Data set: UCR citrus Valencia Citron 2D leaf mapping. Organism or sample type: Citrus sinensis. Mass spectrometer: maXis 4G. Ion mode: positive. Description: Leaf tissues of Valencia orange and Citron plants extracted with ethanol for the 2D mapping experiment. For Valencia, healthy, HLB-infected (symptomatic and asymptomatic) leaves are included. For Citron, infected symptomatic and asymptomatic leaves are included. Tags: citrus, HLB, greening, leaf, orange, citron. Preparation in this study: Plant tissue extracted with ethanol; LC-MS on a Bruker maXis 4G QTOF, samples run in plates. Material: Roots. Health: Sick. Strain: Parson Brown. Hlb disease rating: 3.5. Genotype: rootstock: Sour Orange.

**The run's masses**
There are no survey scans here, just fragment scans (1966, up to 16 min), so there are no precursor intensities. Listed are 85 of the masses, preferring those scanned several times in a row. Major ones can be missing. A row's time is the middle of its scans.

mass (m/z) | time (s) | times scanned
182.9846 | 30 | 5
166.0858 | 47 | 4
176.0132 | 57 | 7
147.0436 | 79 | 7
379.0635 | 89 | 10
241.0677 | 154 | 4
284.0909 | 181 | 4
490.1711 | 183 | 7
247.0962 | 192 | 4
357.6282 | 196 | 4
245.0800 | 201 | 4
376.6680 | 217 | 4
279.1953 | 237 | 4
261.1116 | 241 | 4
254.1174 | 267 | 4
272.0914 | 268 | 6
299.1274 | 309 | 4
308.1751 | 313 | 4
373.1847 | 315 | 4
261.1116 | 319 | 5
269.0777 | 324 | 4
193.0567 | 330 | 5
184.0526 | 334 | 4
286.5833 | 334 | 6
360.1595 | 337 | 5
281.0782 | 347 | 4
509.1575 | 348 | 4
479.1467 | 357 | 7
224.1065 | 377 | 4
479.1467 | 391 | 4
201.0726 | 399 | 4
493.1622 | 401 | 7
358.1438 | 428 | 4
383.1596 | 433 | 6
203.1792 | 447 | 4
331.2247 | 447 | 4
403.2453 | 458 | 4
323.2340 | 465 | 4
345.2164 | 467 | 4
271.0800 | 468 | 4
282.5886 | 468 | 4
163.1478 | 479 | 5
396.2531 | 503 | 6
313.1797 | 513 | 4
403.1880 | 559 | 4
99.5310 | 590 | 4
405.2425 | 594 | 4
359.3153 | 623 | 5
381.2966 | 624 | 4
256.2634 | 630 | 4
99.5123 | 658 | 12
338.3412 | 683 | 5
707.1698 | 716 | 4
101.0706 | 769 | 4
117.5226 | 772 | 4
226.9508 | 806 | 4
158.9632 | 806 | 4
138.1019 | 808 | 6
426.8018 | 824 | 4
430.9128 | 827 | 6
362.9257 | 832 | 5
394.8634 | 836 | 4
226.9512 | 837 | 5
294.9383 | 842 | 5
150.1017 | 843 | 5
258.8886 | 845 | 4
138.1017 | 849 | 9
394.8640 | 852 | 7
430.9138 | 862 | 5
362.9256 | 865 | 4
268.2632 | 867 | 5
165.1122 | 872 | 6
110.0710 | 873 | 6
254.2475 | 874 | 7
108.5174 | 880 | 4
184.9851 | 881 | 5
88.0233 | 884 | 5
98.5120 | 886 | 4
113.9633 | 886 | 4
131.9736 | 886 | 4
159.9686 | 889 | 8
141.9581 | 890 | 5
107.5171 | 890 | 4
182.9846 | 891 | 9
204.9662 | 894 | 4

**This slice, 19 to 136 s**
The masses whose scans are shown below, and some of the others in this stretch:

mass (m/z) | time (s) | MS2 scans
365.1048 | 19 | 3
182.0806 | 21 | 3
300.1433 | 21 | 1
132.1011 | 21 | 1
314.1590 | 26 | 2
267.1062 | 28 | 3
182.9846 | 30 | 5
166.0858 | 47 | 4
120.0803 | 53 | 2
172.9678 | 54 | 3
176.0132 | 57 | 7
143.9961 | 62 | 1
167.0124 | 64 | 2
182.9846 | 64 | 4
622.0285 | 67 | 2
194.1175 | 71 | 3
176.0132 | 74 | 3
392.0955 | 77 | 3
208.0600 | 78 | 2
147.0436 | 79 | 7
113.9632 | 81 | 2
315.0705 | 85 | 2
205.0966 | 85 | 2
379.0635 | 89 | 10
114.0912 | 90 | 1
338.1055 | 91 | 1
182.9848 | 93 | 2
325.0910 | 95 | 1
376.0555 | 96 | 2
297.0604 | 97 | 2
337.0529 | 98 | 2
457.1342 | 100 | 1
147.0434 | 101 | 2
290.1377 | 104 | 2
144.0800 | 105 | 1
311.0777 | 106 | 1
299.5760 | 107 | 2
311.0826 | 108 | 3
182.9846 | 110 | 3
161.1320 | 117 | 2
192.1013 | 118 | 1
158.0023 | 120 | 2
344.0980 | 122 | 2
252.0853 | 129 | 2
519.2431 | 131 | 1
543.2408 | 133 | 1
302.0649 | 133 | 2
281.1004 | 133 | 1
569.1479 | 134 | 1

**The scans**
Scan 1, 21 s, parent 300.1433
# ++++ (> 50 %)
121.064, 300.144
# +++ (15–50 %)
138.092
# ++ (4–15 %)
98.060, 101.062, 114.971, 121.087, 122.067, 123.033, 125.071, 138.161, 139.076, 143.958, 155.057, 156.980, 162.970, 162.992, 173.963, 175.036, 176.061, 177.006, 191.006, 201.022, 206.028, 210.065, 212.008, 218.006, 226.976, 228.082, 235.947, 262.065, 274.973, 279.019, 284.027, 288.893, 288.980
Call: Losses from the precursor: C6H10O5 to 138.092. C14H22NO6+; most likely C14H21NO6 as [M+H]+. No structure assigned. A better scan would help confirm this. Estimated probability 0.84.
Candidates, with the chance of each: 9% NCCc1ccc(OC2OC(CO)C(O)C(O)C2O)cc1 as [M+H]+ (in silico); 5% 4-Hydroxystyrene 4-O-galactopyranoside, C=Cc1ccc(OC2OC(CO)C(O)C(O)C2O)cc1 as [M+NH4]+; 86% other

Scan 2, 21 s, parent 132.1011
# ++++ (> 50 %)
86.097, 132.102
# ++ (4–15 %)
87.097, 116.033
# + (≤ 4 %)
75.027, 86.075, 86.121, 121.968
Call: Losses from the precursor: CH2O2 to 86.097. C6H14NO2+; most likely C6H13NO2 as [M+H]+. No structure assigned. Estimated probability 0.88. Class: Carboxylic acids and derivatives. A better scan would help confirm this.
Candidates for C6H13NO2 [M+H]+, with the chance of each: 23% Leucine, CC(C)CC(N)C(=O)O; 77% other

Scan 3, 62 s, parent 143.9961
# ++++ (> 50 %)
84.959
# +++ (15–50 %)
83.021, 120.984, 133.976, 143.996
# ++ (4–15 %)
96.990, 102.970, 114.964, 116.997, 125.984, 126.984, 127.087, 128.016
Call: Likely inorganic or metal-containing ion. Estimated probability 0.80.

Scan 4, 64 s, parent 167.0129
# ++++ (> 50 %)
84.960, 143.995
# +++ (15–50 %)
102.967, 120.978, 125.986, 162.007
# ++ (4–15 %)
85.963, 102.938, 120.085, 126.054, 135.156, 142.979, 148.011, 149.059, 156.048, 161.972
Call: Likely inorganic or metal-containing ion. Estimated probability 0.80.

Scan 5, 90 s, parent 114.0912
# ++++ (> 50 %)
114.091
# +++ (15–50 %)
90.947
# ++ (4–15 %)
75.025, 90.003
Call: Ion formula C6H12NO+; adduct and structure open.

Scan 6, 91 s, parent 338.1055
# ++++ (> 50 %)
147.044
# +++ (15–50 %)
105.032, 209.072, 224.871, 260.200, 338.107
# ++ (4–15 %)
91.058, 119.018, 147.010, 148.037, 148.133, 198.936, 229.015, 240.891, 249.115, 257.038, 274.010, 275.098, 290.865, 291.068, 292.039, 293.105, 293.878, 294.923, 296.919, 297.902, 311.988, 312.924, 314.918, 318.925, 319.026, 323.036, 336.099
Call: By mass alone: 148.133 C7H18NO2+. Candidate ion formulas, none certain: C16H20NO5S+ 0.22. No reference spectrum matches.

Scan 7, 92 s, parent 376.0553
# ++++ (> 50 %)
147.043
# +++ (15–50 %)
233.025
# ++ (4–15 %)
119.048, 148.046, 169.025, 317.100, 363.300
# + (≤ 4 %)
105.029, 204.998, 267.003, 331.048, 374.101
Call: No confident formula. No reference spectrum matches.

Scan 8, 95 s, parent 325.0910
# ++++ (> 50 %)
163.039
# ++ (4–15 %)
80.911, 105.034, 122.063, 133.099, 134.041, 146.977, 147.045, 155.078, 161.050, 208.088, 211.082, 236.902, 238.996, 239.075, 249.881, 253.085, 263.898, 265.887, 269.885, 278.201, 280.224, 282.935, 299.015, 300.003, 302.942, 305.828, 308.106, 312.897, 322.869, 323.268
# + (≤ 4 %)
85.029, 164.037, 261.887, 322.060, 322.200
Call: Losses from the precursor: C6H10O5 to 163.039. C15H17O8+; most likely C15H16O8 as [M+H]+. No structure assigned. A better scan would help confirm this. Estimated probability 0.74.

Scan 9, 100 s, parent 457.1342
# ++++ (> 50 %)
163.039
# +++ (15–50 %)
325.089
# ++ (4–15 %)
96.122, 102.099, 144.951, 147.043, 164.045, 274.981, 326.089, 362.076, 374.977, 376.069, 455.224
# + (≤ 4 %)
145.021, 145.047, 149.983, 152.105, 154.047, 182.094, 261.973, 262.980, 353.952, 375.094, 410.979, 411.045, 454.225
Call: C20H25O12+; most likely C20H24O12 as [M+H]+. No structure assigned. Estimated probability 0.83.
Candidates for C20H24O12 [M+H]+, with the chance of each: 14% O=c1ccc2c(OC3OC(COC4OCC(O)(CO)C4O)C(O)C(O)C3O)cccc2o1; 5% apiosylskimmin, O=c1ccc2ccc(OC3OC(COC4OCC(O)(CO)C4O)C(O)C(O)C3O)cc2o1; 4% O=c1ccc2ccc(OC3OC(COC4OCC(O)C(O)C4O)C(O)C(O)C3O)cc2o1; 4% O=c1ccc2ccc(OC3OC(CO)C(O)C(O)C3OC3OCC(O)(CO)C3O)cc2o1; 73% other

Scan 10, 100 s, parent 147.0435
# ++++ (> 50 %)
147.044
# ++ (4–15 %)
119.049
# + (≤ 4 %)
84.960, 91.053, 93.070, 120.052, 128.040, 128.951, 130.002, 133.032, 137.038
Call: Losses from the precursor: CO to 119.049. Ion formula C9H7O2+; adduct and structure open. A better scan would help confirm this. Estimated probability 0.98.

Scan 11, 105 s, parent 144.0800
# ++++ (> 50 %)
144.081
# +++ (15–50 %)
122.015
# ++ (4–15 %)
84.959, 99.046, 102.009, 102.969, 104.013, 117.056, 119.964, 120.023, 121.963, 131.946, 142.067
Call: Ion formula probably C10H10N+. A better scan would help confirm this.

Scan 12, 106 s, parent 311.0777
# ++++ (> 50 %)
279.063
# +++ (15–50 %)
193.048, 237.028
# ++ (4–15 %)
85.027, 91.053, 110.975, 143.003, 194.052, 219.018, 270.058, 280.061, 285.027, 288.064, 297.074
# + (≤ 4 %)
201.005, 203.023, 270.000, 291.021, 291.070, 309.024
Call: Ion formula probably C14H15O8+. A better scan would help confirm this. Some main peaks are unassigned, so the spectrum may be mixed.

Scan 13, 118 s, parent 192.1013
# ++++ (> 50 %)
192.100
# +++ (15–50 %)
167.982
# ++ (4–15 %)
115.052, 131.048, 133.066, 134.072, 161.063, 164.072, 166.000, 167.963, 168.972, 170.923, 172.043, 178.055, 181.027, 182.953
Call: Ion formula C11H14NO2+; adduct and structure open. A better scan would help confirm this.

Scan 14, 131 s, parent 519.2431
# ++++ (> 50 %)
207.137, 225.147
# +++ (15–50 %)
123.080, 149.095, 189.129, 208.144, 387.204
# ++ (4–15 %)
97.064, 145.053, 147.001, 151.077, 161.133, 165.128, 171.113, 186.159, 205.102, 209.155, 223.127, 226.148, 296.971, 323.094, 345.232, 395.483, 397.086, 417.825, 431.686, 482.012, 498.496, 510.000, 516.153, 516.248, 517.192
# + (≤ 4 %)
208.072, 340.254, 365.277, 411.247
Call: Assigned product ions: 225.147 C13H21O3+, 207.137 C13H19O2+, 149.095 C10H13O+, 123.080 C8H11O+. C24H39O12+; most likely C24H38O12 as [M+H]+. No structure assigned. Estimated probability 0.83.

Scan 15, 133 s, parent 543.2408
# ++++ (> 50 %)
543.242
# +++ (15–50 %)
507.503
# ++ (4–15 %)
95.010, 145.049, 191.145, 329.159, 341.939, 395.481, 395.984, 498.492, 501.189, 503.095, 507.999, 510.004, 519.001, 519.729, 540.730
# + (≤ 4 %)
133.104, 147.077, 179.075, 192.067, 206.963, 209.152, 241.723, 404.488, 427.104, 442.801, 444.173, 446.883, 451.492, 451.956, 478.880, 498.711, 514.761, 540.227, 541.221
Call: Ion formula probably C24H40NaO12+. A better scan would help confirm this.

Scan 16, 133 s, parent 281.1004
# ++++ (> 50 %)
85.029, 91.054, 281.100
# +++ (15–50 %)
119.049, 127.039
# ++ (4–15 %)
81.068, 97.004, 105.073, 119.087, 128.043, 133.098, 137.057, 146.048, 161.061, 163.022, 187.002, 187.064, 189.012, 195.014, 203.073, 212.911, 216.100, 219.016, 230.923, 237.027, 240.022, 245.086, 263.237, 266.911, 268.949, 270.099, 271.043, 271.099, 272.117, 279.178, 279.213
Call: Losses from the precursor: C6H10O5 to 119.049. By mass alone: 85.029 C4H5O2+. No confident formula. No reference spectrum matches.

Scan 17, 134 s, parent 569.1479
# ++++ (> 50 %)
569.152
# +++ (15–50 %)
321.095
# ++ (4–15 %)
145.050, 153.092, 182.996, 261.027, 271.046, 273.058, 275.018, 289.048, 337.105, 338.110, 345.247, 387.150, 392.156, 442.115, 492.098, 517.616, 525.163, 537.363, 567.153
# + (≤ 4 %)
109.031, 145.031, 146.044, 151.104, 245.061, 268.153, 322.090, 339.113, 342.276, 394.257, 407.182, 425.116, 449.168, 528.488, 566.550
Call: Ion formula probably C23H30NaO15+.

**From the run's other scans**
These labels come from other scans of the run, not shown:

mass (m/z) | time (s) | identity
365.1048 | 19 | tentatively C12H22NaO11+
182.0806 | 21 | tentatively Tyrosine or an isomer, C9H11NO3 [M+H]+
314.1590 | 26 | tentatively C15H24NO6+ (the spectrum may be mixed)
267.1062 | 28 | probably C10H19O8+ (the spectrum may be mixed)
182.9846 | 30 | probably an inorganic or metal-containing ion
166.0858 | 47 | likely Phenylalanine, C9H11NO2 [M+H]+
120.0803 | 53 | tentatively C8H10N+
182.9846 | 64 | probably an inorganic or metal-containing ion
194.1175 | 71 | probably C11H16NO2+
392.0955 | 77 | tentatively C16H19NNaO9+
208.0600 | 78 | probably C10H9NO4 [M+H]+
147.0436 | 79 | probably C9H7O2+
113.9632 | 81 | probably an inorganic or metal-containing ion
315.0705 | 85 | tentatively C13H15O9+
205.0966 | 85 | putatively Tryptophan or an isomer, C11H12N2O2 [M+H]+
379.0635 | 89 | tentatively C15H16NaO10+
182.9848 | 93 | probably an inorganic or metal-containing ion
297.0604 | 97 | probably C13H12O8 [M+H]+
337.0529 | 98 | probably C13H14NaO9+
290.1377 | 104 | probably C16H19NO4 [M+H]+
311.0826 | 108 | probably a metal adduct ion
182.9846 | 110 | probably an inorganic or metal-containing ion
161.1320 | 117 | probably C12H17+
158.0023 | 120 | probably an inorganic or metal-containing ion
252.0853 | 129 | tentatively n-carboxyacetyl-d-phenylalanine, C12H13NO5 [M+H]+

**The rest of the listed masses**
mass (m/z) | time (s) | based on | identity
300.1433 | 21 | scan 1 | probably C14H21NO6 [M+H]+
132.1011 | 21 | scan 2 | probably C6H13NO2 [M+H]+
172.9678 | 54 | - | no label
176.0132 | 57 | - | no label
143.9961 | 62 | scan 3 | probably an inorganic or metal-containing ion
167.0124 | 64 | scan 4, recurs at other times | probably an inorganic or metal-containing ion (perhaps background, or a peak's tail)
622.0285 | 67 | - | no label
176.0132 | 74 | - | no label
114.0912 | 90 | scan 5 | probably C6H12NO+
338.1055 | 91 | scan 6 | no label
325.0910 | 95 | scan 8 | probably C15H16O8 [M+H]+
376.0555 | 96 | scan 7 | no label
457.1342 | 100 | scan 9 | probably C20H24O12 [M+H]+
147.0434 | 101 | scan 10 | probably C9H7O2+
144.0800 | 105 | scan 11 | tentatively C10H10N+
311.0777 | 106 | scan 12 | tentatively C14H15O8+ (the spectrum may be mixed)
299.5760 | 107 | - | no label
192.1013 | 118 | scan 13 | probably C11H14NO2+
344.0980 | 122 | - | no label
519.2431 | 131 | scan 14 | probably C24H38O12 [M+H]+
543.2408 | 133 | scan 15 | tentatively C24H40NaO12+
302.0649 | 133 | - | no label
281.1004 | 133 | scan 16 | no label
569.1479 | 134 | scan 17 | tentatively C23H30NaO15+